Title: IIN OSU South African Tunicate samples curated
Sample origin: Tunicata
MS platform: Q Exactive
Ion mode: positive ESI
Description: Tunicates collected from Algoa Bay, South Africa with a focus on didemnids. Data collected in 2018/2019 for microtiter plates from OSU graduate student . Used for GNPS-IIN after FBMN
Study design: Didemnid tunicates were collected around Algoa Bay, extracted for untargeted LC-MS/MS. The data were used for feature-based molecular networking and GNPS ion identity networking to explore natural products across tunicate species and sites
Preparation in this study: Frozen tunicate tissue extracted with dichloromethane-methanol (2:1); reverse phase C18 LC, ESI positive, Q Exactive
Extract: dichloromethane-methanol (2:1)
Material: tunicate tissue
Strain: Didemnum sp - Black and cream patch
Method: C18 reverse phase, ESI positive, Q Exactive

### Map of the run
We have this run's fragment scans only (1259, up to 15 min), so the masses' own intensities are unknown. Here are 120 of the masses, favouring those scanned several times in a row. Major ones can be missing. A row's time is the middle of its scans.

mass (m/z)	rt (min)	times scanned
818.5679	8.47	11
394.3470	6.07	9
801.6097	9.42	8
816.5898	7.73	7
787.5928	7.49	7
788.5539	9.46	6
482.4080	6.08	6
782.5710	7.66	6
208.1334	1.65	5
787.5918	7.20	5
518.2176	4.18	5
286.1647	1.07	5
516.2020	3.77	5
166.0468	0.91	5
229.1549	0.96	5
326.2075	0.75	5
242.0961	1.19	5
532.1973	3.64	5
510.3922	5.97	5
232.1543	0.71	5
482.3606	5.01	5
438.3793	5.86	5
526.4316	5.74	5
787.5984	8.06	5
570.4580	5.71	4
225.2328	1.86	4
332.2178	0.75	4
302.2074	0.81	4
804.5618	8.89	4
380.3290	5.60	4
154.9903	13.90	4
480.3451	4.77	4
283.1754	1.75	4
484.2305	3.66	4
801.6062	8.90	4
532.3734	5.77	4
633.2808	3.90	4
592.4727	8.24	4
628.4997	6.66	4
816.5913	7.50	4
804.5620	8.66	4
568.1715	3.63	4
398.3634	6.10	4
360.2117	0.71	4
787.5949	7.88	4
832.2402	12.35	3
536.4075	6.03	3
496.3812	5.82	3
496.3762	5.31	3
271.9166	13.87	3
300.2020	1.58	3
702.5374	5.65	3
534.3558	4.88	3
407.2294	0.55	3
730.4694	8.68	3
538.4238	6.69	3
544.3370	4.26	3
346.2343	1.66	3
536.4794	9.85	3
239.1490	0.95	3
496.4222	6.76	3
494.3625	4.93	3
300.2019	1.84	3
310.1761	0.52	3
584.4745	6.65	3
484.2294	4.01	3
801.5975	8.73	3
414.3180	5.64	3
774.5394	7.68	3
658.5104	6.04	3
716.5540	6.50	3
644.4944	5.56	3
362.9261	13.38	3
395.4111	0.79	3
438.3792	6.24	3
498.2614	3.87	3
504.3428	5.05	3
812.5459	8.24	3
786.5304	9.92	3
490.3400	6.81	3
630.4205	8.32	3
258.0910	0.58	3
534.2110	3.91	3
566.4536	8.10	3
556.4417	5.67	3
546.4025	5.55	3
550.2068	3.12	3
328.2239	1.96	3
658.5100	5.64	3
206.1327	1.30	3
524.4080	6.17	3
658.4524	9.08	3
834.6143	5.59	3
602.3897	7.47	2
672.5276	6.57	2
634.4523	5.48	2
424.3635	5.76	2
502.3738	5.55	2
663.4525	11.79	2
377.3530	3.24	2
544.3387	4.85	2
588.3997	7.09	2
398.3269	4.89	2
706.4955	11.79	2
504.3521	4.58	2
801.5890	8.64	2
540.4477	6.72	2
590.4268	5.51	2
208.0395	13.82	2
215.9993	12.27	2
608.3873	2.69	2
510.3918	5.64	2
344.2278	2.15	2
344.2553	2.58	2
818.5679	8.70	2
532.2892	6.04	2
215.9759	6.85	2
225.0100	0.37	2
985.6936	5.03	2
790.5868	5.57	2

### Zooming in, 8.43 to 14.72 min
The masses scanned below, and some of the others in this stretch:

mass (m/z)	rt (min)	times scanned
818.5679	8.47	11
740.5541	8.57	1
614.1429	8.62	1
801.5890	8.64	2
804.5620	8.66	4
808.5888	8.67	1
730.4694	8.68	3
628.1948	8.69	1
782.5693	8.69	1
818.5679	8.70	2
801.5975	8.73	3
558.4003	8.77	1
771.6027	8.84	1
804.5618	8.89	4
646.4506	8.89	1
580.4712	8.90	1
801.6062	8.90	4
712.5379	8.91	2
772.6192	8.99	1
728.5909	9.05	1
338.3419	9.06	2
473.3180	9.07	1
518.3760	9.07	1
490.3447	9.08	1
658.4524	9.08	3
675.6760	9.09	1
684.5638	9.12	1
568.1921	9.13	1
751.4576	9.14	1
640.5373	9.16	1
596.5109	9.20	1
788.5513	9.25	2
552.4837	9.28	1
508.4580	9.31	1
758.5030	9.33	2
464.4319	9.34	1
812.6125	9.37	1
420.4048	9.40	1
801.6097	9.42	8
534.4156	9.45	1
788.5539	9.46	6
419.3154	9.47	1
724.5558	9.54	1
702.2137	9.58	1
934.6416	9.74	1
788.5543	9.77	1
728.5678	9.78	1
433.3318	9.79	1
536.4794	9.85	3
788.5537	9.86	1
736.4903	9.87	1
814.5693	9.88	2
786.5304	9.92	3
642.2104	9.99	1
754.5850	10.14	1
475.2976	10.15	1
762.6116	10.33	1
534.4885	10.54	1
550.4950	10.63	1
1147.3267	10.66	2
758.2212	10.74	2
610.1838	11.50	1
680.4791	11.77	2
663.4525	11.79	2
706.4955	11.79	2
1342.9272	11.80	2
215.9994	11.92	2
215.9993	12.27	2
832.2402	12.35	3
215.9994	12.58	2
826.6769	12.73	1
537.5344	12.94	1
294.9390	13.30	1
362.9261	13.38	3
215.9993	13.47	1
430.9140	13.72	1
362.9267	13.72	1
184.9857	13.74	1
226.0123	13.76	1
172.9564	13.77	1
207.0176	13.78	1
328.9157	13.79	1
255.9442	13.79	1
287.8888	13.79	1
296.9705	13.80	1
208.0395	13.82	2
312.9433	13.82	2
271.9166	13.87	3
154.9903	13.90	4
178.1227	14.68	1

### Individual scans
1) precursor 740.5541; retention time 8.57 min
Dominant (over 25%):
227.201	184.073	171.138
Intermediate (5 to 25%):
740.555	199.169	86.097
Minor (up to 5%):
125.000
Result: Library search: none. Tentative formulas, best first: C40H80NNaO7P+ 0.17. Fragments with one fitting formula: 86.097 C5H12N+.

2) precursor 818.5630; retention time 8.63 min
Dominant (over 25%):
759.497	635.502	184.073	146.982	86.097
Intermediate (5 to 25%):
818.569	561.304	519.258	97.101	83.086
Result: Ion C45H82NNaO8P+, likely [M+Na]+ of C45H82NO8P; structure open. Confidence 0.79.
Peaks: 818.569 = precursor | 759.497 = C42H73NaO8P+ | 146.982 = C2H5NaO4P+ | 97.101 = C7H13+ | 86.097 = C5H12N+ | 83.086 = C6H11+

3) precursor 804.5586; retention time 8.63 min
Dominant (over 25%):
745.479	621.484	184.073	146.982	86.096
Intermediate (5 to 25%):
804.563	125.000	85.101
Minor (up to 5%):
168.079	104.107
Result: Tentative composition C44H80NNaO8P+. Confidence 0.62. Class: Glycerophospholipids.
Peaks: 745.479 = C41H71NaO8P+ | 146.982 = C2H5NaO4P+ | 86.096 = C5H12N+ | 85.101 = C6H13+

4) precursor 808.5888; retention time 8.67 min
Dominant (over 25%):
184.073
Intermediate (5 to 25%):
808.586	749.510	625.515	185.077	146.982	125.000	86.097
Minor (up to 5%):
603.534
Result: Tentative composition C44H84NNaO8P+. Confidence 0.52.
Peaks: 808.586 = precursor | 749.510 = C41H75NaO8P+ | 146.982 = C2H5NaO4P+ | 86.097 = C5H12N+

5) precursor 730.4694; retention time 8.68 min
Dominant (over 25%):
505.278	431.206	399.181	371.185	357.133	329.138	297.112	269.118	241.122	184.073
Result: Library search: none. Tentative formulas, best first: C45H64NO7+ 0.20; C38H69NO10P+ 0.08.

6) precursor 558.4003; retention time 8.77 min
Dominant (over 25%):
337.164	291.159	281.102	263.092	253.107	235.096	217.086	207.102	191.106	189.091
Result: Tentative composition C30H56NO8+. The call may need more than this one scan. Confidence 0.55.
Peaks: 291.159 = C17H23O4+ | 281.102 = C14H17O6+ | 263.092 = C14H15O5+ | 253.107 = C13H17O5+ | 235.096 = C13H15O4+ | 217.086 = C13H13O3+ | 207.102 = C12H15O3+ | 191.106 = C12H15O2+ | 189.091 = C12H13O2+

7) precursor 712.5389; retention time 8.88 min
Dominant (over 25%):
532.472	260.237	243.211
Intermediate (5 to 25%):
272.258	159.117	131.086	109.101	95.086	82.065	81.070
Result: Tentatively the lipid HexCer 34:3;O3 (C40H73NO9, [M+H]+). Confidence 0.60.
Peaks: 532.472 = C34H62NO3+ | 272.258 = C16H34NO2+ | 260.237 = C18H30N+ | 243.211 = C18H27+ | 159.117 = C12H15+ | 131.086 = C10H11+ | 109.101 = C8H13+ | 95.086 = C7H11+ | 82.065 = C5H8N+ | 81.070 = C6H9+

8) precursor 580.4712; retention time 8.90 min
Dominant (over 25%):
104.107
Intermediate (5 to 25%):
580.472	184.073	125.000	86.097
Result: Ion C31H67NO6P+, likely [M+H]+ of C31H66NO6P; structure open. Confidence 0.98.
Peaks: 580.472 = precursor | 184.073 = C5H15NO4P+ | 125.000 = C2H6O4P+ | 104.107 = C5H14NO+ | 86.097 = C5H12N+

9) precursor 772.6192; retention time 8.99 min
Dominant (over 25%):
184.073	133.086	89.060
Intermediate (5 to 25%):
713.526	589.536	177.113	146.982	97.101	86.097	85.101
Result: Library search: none. No confident formula. Fragments with one fitting formula: 97.101 C7H13+, 89.060 C4H9O2+, 86.097 C5H12N+, 85.101 C6H13+. Often a marker: 89.060 (polyethylene glycol unit); isomers are possible.

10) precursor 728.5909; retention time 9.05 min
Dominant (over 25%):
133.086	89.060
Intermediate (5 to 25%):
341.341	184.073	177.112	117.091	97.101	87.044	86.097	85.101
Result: [M+NH4]+ of C38H78O11; a weak lead is CCCCCCCCCCCCCCCCCCOCCOCCOCCOCCOCCOCCOCCOCCOCCOCCO or something close to it. Confidence 0.52. Class: Organooxygen compounds.
Peaks: 341.341 = C22H45O2+ | 117.091 = C6H13O2+ | 97.101 = C7H13+ | 87.044 = C4H7O2+ | 85.101 = C6H13+

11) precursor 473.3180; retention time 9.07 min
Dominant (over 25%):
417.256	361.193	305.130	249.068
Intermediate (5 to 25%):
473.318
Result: Ion C29H46O3P+, likely [M+H]+ of C29H45O3P; structure open. Confidence 0.93. Class: Benzene and substituted derivatives.
Peaks: 473.318 = precursor | 417.256 = C25H38O3P+ | 361.193 = C21H30O3P+ | 305.130 = C17H22O3P+ | 249.068 = C13H14O3P+
Chance of each structure for C29H45O3P [M+H]+: CC(C)(C)c1ccc(OP(C)(=O)Oc2ccc(C(C)(C)C)cc2C(C)(C)C)c(C(C)(C)C)c1 25% | bis(2,4-ditert-butylphenyl) methyl phosphite, COP(Oc1ccc(C(C)(C)C)cc1C(C)(C)C)Oc1ccc(C(C)(C)C)cc1C(C)(C)C 14% | Cc1cc(C(C)(C)C)c(OP(O)Oc2ccc(C(C)(C)C)cc2C(C)(C)C)c(C(C)(C)C)c1 11% | other 50%

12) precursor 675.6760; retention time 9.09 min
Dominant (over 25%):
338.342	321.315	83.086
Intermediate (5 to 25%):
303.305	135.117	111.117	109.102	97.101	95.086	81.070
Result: The ion is C44H87N2O2+. Confidence 0.99. Class: Fatty Acyls.
Peaks: 338.342 = C22H44NO+ | 321.315 = C22H41O+ | 303.305 = C22H39+ | 135.117 = C10H15+ | 111.117 = C8H15+ | 109.102 = C8H13+ | 97.101 = C7H13+ | 95.086 = C7H11+ | 83.086 = C6H11+ | 81.070 = C6H9+

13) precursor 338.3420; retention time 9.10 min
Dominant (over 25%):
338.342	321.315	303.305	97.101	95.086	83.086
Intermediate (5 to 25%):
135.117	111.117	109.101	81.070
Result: The ion is C22H44NO+. Possibly formed in the source. Confidence 1.00.
Peaks: 338.342 = precursor | 321.315 = C22H41O+ | 303.305 = C22H39+ | 135.117 = C10H15+ | 111.117 = C8H15+ | 109.101 = C8H13+ | 97.101 = C7H13+ | 95.086 = C7H11+ | 83.086 = C6H11+ | 81.070 = C6H9+

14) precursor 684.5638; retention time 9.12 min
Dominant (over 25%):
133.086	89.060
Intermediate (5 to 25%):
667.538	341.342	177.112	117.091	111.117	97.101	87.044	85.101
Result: Likely CCCCCCCCCCCCCCCCCCOCCOCCOCCOCCOCCOCCOCCOCCOCCO or a close isomer (C36H74O10, [M+NH4]+). Confidence 0.72. Class: Organooxygen compounds.
Peaks: 667.538 = C36H75O10+ | 341.342 = C22H45O2+ | 117.091 = C6H13O2+ | 111.117 = C8H15+ | 97.101 = C7H13+ | 87.044 = C4H7O2+ | 85.101 = C6H13+

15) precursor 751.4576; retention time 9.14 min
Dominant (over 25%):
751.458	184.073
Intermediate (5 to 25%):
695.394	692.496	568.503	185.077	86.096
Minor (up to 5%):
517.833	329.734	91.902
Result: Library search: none. No confident formula. Neutral losses: C4H8 to 695.394. Fragments with one fitting formula: 86.096 C5H12N+.

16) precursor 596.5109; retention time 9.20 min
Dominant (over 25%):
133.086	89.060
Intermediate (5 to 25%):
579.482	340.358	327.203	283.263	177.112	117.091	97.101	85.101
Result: Ion C32H70NO8+, likely [M+NH4]+ of C32H66O8; structure open. Confidence 0.95. Class: Organooxygen compounds.
Peaks: 579.482 = C32H67O8+ | 327.203 = C14H31O8+ | 283.263 = C18H35O2+ | 117.091 = C6H13O2+ | 97.101 = C7H13+ | 85.101 = C6H13+
Chance of each structure for C32H66O8 [M+NH4]+: CCCCCCCCCCCCCCCCCCOCCOCCOCCOCCOCCOCCOCCO 51% | other 49%

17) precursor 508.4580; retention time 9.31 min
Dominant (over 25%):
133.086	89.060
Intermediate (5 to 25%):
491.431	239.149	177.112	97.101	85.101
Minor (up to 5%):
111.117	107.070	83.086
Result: [M+NH4]+ of C28H58O6; a weak lead is 2-[2-[2-[2-(2-octadecoxyethoxy)ethoxy]ethoxy]ethoxy]ethanol, CCCCCCCCCCCCCCCCCCOCCOCCOCCOCCOCCO or something close to it. Confidence 0.60. Class: Organooxygen compounds.
Peaks: 491.431 = C28H59O6+ | 239.149 = C10H23O6+ | 97.101 = C7H13+ | 85.101 = C6H13+

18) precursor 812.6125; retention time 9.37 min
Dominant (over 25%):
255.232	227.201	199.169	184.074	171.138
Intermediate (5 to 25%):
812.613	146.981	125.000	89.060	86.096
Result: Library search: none. No confident formula. Fragments with one fitting formula: 89.060 C4H9O2+, 86.096 C5H12N+.

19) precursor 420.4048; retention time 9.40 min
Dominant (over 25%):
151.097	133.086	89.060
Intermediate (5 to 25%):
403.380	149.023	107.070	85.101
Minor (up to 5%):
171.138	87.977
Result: Ion C24H54NO4+, likely [M+NH4]+ of C24H50O4; structure open. Confidence 0.98. Class: Organooxygen compounds.
Peaks: 403.380 = C24H51O4+ | 151.097 = C6H15O4+ | 107.070 = C4H11O3+ | 85.101 = C6H13+
Chance of each structure for C24H50O4 [M+NH4]+: 2-[2-(2-octadecoxyethoxy)ethoxy]ethanol, CCCCCCCCCCCCCCCCCCOCCOCCOCCO 61% | CC(C)CCCCCCCCCCCCCCCOCCOCCOCCO (in silico) 3% | other 36%

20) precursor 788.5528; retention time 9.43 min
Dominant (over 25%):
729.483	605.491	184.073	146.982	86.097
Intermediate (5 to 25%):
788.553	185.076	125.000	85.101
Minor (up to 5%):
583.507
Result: Tentative composition C44H80NNaO7P+. Confidence 0.77. Class: Glycerophospholipids. This scan alone may not settle the call.
Peaks: 788.553 = precursor | 729.483 = C41H71NaO7P+ | 146.982 = C2H5NaO4P+ | 86.097 = C5H12N+ | 85.101 = C6H13+

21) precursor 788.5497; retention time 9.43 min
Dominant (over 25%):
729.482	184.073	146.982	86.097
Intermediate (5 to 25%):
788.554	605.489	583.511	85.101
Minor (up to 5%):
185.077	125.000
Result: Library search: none. No confident formula. Fragments with one fitting formula: 86.097 C5H12N+, 85.101 C6H13+.

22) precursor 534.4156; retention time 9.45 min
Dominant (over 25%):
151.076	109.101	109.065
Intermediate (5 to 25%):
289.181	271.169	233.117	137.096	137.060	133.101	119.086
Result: Tentative composition C32H56NO5+. Confidence 0.61.
Peaks: 289.181 = C18H25O3+ | 271.169 = C18H23O2+ | 233.117 = C14H17O3+ | 151.076 = C9H11O2+ | 137.096 = C9H13O+ | 137.060 = C8H9O2+ | 133.101 = C10H13+ | 119.086 = C9H11+ | 109.101 = C8H13+ | 109.065 = C7H9O+

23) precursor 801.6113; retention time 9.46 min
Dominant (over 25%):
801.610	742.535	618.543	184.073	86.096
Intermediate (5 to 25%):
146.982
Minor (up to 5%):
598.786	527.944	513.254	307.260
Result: Ion C42H87N2NaO8P+, likely [M+Na]+ of C42H87N2O8P; structure open. Confidence 0.84. Class: Sphingolipids.
Peaks: 801.610 = precursor | 742.535 = C39H78NNaO8P+ | 146.982 = C2H5NaO4P+ | 86.096 = C5H12N+

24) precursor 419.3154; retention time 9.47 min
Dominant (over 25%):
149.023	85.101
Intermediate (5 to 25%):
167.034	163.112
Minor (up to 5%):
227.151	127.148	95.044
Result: [M+H]+ of C26H42O4; a weak lead is Diisononyl phthalate, CC(C)CCCCCCOC(=O)c1ccccc1C(=O)OCCCCCCC(C)C or something close to it. Confidence 0.52. Class: Benzene and substituted derivatives.
Peaks: 167.034 = C8H7O4+ | 163.112 = C11H15O+ | 149.023 = C8H5O3+ | 85.101 = C6H13+

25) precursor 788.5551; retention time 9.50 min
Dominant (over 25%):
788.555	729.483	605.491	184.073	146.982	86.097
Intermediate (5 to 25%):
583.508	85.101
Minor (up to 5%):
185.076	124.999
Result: Ion C44H80NNaO7P+, likely [M+Na]+ of C44H80NO7P; structure open. Confidence 0.89. Class: Glycerophospholipids.
Peaks: 788.555 = precursor | 729.483 = C41H71NaO7P+ | 146.982 = C2H5NaO4P+ | 86.097 = C5H12N+ | 85.101 = C6H13+

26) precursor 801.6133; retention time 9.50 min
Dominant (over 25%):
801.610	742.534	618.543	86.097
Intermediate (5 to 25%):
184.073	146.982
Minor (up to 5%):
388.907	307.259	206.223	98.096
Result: Ion C42H87N2NaO8P+, likely [M+Na]+ of C42H87N2O8P; structure open. Confidence 0.84. Class: Sphingolipids.
Peaks: 801.610 = precursor | 742.534 = C39H78NNaO8P+ | 146.982 = C2H5NaO4P+ | 86.097 = C5H12N+

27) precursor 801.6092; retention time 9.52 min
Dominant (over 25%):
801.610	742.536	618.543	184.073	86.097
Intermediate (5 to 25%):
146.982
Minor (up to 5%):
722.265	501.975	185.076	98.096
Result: Ion C42H87N2NaO8P+, likely [M+Na]+ of C42H87N2O8P; structure open. Confidence 0.84.
Peaks: 801.610 = precursor | 742.536 = C39H78NNaO8P+ | 146.982 = C2H5NaO4P+ | 98.096 = C6H12N+ | 86.097 = C5H12N+

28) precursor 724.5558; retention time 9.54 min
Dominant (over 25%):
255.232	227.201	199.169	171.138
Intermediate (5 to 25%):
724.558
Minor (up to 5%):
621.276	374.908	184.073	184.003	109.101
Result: Ion C38H78NO11+, likely [M+NH4]+ of C38H74O11; structure open. Confidence 0.96.
Peaks: 724.558 = precursor | 255.232 = C16H31O2+ | 227.201 = C14H27O2+ | 199.169 = C12H23O2+ | 171.138 = C10H19O2+
Chance of each structure for C38H74O11 [M+NH4]+: CCCCCCCCCCCCCC(=O)OCCOCCOCCOCCOCCOCCOCCOCCOC(=O)CCCCCCC (in silico) 18% | CCCCCCCCCCCC(=O)OCCOCCOCCOCCOCCOCCOCCOCCOC(=O)CCCCCCCCC 4% | other 78%

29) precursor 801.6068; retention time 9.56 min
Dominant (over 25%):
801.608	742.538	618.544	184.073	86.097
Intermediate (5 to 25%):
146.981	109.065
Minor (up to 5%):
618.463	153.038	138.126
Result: Ion C42H87N2NaO8P+, likely [M+Na]+ of C42H87N2O8P; structure open. Confidence 0.84. Class: Sphingolipids.
Peaks: 801.608 = precursor | 742.538 = C39H78NNaO8P+ | 146.981 = C2H5NaO4P+ | 138.126 = C7H17NNa+ | 109.065 = C7H9O+ | 86.097 = C5H12N+

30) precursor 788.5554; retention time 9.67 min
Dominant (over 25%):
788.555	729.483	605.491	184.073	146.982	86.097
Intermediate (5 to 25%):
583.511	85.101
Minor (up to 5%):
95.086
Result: Ion C44H80NNaO7P+, likely [M+Na]+ of C44H80NO7P; structure open. Confidence 0.89. Class: Glycerophospholipids.
Peaks: 788.555 = precursor | 729.483 = C41H71NaO7P+ | 146.982 = C2H5NaO4P+ | 86.097 = C5H12N+ | 85.101 = C6H13+

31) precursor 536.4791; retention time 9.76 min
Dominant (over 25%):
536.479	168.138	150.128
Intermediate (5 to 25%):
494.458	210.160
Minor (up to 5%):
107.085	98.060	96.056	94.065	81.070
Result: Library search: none. Tentative formulas, best first: C32H62N3O3+ 0.52. The first would be C32H61N3O3 as [M+H]+. Assuming C32H62N3O3+: fragments: 494.458 C31H60NO3+, 210.160 C11H20N3O+, 168.138 C10H18NO+, 150.128 C10H16N+, 107.085 C8H11+, 98.060 C5H8NO+, 96.056 C4H6N3+, 94.065 C6H8N+, 81.070 C6H9+.

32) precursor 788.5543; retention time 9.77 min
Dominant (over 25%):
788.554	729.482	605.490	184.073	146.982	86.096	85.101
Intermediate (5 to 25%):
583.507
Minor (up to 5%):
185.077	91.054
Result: Ion C44H80NNaO7P+, likely [M+Na]+ of C44H80NO7P; structure open. Confidence 0.89.
Peaks: 788.554 = precursor | 729.482 = C41H71NaO7P+ | 146.982 = C2H5NaO4P+ | 86.096 = C5H12N+ | 85.101 = C6H13+

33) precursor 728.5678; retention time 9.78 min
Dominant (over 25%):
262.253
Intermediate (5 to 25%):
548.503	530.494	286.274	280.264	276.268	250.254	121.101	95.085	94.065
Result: Tentatively the lipid HexCer 35:2;O3 (C41H77NO9, [M+H]+). Confidence 0.89.
Peaks: 548.503 = C35H66NO3+ | 530.494 = C35H64NO2+ | 286.274 = C17H36NO2+ | 280.264 = C18H34NO+ | 276.268 = C19H34N+ | 262.253 = C18H32N+ | 250.254 = C17H32N+ | 121.101 = C9H13+ | 95.085 = C7H11+ | 94.065 = C6H8N+

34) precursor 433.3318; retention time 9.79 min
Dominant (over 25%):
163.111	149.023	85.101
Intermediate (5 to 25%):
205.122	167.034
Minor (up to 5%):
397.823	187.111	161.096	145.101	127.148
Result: The ion is C27H45O4+. Confidence 1.00.
Peaks: 205.122 = C13H17O2+ | 167.034 = C8H7O4+ | 163.111 = C11H15O+ | 161.096 = C11H13O+ | 149.023 = C8H5O3+ | 85.101 = C6H13+

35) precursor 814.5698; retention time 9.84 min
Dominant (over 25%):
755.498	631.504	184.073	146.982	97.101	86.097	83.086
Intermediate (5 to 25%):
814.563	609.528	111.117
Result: Probably PC O-38:6, C46H82NO7P, as [M+Na]+. Confidence 0.87.
Peaks: 755.498 = C43H73NaO7P+ | 146.982 = C2H5NaO4P+ | 111.117 = C8H15+ | 97.101 = C7H13+ | 86.097 = C5H12N+ | 83.086 = C6H11+

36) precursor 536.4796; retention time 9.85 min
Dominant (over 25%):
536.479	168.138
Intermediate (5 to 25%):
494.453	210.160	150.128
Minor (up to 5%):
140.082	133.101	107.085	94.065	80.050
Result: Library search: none. No confident formula. Fragments with one fitting formula: 150.128 C10H16N+, 107.085 C8H11+, 80.050 C5H6N+.

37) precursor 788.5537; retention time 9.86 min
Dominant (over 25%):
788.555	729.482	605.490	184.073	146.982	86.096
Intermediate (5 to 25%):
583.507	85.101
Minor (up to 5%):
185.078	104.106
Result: Ion C44H80NNaO7P+, likely [M+Na]+ of C44H80NO7P; structure open. Confidence 0.89. Class: Glycerophospholipids.
Peaks: 788.555 = precursor | 729.482 = C41H71NaO7P+ | 146.982 = C2H5NaO4P+ | 86.096 = C5H12N+ | 85.101 = C6H13+

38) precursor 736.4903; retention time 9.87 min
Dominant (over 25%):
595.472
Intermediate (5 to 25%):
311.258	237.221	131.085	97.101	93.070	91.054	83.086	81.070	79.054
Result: The ion is C41H71NO8P+. Confidence 1.00. Class: Glycerophospholipids.
Peaks: 595.472 = C39H63O4+ | 311.258 = C19H35O3+ | 237.221 = C16H29O+ | 131.085 = C10H11+ | 97.101 = C7H13+ | 93.070 = C7H9+ | 91.054 = C7H7+ | 83.086 = C6H11+ | 81.070 = C6H9+ | 79.054 = C6H7+

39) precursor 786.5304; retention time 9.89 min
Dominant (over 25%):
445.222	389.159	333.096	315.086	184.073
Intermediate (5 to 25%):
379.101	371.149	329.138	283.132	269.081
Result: Tentative composition C42H77NO10P+. This scan alone may not settle the call. Confidence 0.71.
Peaks: 445.222 = C18H38O10P+ | 329.138 = C19H21O5+ | 269.081 = C16H13O4+ | 184.073 = C5H15NO4P+

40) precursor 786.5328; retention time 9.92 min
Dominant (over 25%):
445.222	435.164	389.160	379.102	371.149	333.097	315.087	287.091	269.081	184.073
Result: Tentative composition C42H77NO10P+. This scan alone may not settle the call. Confidence 0.66.
Peaks: 435.164 = C18H30NO9P+• | 371.149 = C21H23O6+ | 333.097 = C17H17O7+ | 315.087 = C17H15O6+ | 287.091 = C16H15O5+ | 269.081 = C16H13O4+ | 184.073 = C5H15NO4P+

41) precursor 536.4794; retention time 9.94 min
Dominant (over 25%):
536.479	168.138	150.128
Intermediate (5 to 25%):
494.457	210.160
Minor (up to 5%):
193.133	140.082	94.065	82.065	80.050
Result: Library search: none. Tentative formulas, best first: C32H62N3O3+ 0.56. The first would be C32H61N3O3 as [M+H]+. Assuming C32H62N3O3+: fragments: 494.457 C31H60NO3+, 210.160 C11H20N3O+, 193.133 C11H17N2O+, 168.138 C10H18NO+, 150.128 C10H16N+, 140.082 C6H10N3O+, 94.065 C6H8N+, 82.065 C5H8N+, 80.050 C5H6N+.

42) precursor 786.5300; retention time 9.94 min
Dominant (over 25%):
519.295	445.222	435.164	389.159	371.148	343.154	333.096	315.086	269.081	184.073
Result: Tentative composition C42H77NO10P+. This scan alone may not settle the call. Confidence 0.66.
Peaks: 519.295 = C25H46NO8P+• | 445.222 = C18H38O10P+ | 435.164 = C18H30NO9P+• | 343.154 = C20H23O5+ | 269.081 = C16H13O4+ | 184.073 = C5H15NO4P+

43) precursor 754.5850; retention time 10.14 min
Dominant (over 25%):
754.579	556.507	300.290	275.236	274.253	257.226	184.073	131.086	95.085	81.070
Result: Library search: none. Tentative formulas, best first: C43H80NO9+ 0.55. The first would be C43H79NO9 as [M+H]+. Assuming C43H80NO9+: peaks explained: 556.507 C37H66NO2+, 300.290 C18H38NO2+, 275.236 C19H31O+, 274.253 C19H32N+, 257.226 C19H29+, 131.086 C10H11+, 95.085 C7H11+, 81.070 C6H9+.

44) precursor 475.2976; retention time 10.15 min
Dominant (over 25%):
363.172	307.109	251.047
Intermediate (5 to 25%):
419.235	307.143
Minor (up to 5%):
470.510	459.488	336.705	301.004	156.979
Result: Ion C28H44O4P+, likely [M+H]+ of C28H43O4P; structure open. Confidence 0.99. Class: Organic phosphoric acids and derivatives.
Peaks: 419.235 = C24H36O4P+ | 363.172 = C20H28O4P+ | 307.109 = C16H20O4P+ | 251.047 = C12H12O4P+
Chance of each structure for C28H43O4P [M+H]+: bis(2,4-ditert-butylphenyl) hydrogen phosphate, CC(C)(C)c1ccc(OP(=O)(O)Oc2ccc(C(C)(C)C)cc2C(C)(C)C)c(C(C)(C)C)c1 35% | other 65%

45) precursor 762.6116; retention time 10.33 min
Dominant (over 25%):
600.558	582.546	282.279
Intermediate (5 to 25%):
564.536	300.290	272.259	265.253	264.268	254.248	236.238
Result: Ion C42H84NO10+, likely [M+H]+ of C42H83NO10; structure open. Confidence 0.99. Class: Sphingolipids.
Peaks: 600.558 = C36H74NO5+ | 582.546 = C36H72NO4+ | 564.536 = C36H70NO3+ | 300.290 = C18H38NO2+ | 282.279 = C18H36NO+ | 272.259 = C16H34NO2+ | 265.253 = C18H33O+ | 264.268 = C18H34N+ | 254.248 = C16H32NO+ | 236.238 = C16H30N+

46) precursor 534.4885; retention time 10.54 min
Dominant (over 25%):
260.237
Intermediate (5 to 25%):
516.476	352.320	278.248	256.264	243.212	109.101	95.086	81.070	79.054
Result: Tentatively the lipid Cer 34:3;O2 (C34H63NO3, [M+H]+). Confidence 0.63.
Peaks: 516.476 = C34H62NO2+ | 352.320 = C22H42NO2+ | 278.248 = C18H32NO+ | 260.237 = C18H30N+ | 256.264 = C16H34NO+ | 243.212 = C18H27+ | 109.101 = C8H13+ | 95.086 = C7H11+ | 81.070 = C6H9+ | 79.054 = C6H7+

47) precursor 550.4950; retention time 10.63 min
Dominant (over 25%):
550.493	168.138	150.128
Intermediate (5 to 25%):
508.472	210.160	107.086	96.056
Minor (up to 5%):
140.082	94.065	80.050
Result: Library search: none. Tentative formulas, best first: C33H64N3O3+ 0.27. Fragments with one fitting formula: 150.128 C10H16N+, 140.082 C6H10N3O+, 107.086 C8H11+, 96.056 C4H6N3+, 94.065 C6H8N+, 80.050 C5H6N+.

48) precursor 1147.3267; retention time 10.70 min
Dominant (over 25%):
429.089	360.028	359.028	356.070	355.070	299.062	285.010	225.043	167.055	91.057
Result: Likely siloxane background ion. Confidence 0.95.

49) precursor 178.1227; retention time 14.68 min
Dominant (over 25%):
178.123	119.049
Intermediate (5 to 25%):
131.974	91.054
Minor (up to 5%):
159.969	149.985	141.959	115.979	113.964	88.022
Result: The ion is C11H16NO+. Confidence 1.00.
Peaks: 178.123 = precursor | 119.049 = C8H7O+ | 91.054 = C7H7+
Chance of each structure for C11H16NO [M]+: [(E)-2-(4-hydroxyphenyl)ethenyl]-trimethylazanium, C[N+](C)(C)C=Cc1ccc(O)cc1 12% | trimethyl(phenacyl)azanium, C[N+](C)(C)CC(=O)c1ccccc1 10% | trimethyl-(4-methylbenzoyl)azanium, Cc1ccc(C(=O)[N+](C)(C)C)cc1 6% | (2-formylphenyl)methyl-trimethylazanium, C[N+](C)(C)Cc1ccccc1C=O 5% | other 67%

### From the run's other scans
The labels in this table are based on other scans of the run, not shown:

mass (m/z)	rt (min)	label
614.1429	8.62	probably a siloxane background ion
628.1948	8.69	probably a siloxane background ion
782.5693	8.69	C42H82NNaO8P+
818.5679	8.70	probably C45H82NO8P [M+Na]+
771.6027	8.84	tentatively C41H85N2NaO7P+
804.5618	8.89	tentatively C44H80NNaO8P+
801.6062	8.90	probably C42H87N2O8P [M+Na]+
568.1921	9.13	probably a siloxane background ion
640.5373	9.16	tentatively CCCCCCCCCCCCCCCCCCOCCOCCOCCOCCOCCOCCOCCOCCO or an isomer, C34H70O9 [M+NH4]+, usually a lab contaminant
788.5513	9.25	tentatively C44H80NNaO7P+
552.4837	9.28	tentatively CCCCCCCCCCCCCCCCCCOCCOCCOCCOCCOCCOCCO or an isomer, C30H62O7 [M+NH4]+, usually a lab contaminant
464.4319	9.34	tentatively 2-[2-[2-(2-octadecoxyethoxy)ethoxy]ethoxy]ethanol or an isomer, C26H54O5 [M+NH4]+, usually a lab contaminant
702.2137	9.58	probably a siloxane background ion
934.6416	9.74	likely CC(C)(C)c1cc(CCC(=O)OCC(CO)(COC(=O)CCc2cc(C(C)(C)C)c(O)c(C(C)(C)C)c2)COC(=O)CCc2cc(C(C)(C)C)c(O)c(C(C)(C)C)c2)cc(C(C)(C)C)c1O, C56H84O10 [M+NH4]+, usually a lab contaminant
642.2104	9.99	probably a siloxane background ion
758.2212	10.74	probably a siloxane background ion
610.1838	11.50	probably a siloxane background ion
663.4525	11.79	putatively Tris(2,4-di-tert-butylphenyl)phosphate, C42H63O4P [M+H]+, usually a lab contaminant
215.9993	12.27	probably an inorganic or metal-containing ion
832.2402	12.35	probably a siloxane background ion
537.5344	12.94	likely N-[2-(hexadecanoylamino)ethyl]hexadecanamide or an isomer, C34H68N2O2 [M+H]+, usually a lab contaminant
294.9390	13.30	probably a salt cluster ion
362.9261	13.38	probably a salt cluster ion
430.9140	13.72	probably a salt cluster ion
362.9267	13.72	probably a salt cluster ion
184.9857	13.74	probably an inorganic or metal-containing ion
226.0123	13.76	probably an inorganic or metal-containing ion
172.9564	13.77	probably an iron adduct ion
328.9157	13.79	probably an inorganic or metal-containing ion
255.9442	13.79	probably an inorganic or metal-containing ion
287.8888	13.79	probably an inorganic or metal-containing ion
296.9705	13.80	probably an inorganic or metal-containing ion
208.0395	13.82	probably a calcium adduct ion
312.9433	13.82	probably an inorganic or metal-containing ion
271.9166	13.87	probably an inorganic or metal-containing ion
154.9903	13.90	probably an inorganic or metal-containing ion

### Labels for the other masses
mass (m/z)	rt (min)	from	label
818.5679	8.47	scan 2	probably C45H82NO8P [M+Na]+
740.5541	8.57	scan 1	unknown
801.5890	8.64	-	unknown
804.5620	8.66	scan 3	tentatively C44H80NNaO8P+
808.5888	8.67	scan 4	tentatively C44H84NNaO8P+
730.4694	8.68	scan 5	unknown
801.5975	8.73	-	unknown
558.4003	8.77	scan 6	tentatively C30H56NO8+
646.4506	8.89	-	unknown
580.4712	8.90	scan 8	probably C31H66NO6P [M+H]+
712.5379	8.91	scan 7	tentatively HexCer 34:3;O3, C40H73NO9 [M+H]+
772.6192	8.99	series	probably an ethoxylated polymer, one of a series 44.026 Da apart in neutral mass
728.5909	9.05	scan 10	tentatively CCCCCCCCCCCCCCCCCCOCCOCCOCCOCCOCCOCCOCCOCCOCCOCCO or an isomer, C38H78O11 [M+NH4]+, usually a lab contaminant
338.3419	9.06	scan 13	C22H44NO+
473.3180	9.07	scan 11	probably C29H45O3P [M+H]+
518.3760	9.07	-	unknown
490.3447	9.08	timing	probably [M+NH4]+ of the molecule that gives 473.3180 (C29H45O3P)
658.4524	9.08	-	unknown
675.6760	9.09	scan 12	C44H87N2O2+
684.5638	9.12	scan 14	likely CCCCCCCCCCCCCCCCCCOCCOCCOCCOCCOCCOCCOCCOCCOCCO or an isomer, C36H74O10 [M+NH4]+, usually a lab contaminant
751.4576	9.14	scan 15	unknown
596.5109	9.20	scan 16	probably C32H66O8 [M+NH4]+, in a PEG-type series, so probably a contaminant
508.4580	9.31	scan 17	tentatively 2-[2-[2-[2-(2-octadecoxyethoxy)ethoxy]ethoxy]ethoxy]ethanol or an isomer, C28H58O6 [M+NH4]+, usually a lab contaminant
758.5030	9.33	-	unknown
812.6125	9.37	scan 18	unknown
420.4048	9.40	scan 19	probably C24H50O4 [M+NH4]+, in a PEG-type series, so probably a contaminant
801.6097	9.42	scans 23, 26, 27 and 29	probably C42H87N2O8P [M+Na]+
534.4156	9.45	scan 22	tentatively C32H56NO5+
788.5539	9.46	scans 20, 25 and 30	probably C44H80NO7P [M+Na]+
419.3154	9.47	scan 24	tentatively Diisononyl phthalate or an isomer, C26H42O4 [M+H]+, usually a lab contaminant
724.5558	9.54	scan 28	probably C38H74O11 [M+NH4]+
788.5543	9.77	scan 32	probably C44H80NO7P [M+Na]+
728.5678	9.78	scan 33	tentatively HexCer 35:2;O3, C41H77NO9 [M+H]+
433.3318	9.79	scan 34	C27H45O4+
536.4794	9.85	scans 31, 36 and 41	unknown
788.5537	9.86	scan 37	probably C44H80NO7P [M+Na]+
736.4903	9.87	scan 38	C41H71NO8P+
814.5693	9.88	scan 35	likely PC O-38:6, C46H82NO7P [M+Na]+
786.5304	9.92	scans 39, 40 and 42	tentatively C42H77NO10P+
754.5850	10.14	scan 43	unknown
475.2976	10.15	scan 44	probably C28H43O4P [M+H]+
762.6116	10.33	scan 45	probably C42H83NO10 [M+H]+
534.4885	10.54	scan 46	tentatively Cer 34:3;O2, C34H63NO3 [M+H]+
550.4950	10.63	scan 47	unknown
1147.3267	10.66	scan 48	probably a siloxane background ion
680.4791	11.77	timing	probably [M+NH4]+ of the molecule that gives 663.4525 (putatively Tris(2,4-di-tert-butylphenyl)phosphate), usually a lab contaminant
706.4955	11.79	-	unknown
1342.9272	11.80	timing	probably [2M+NH4]+ of the molecule that gives 663.4525 (putatively Tris(2,4-di-tert-butylphenyl)phosphate), usually a lab contaminant
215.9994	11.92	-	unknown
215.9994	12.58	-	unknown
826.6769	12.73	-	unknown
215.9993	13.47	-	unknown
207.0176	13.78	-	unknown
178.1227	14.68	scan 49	C11H16NO+

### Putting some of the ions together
- At 9.07 min, 2 masses probably come from one molecule, C29H45O3P: 473.3180 [M+H]+ and 490.3447 [M+NH4]+.
- At 11.79 min, 3 masses probably come from one molecule, putatively Tris(2,4-di-tert-butylphenyl)phosphate (C42H63O4P), usually a lab contaminant: 663.4525 [M+H]+, 680.4791 [M+NH4]+ and 1342.9272 [2M+NH4]+.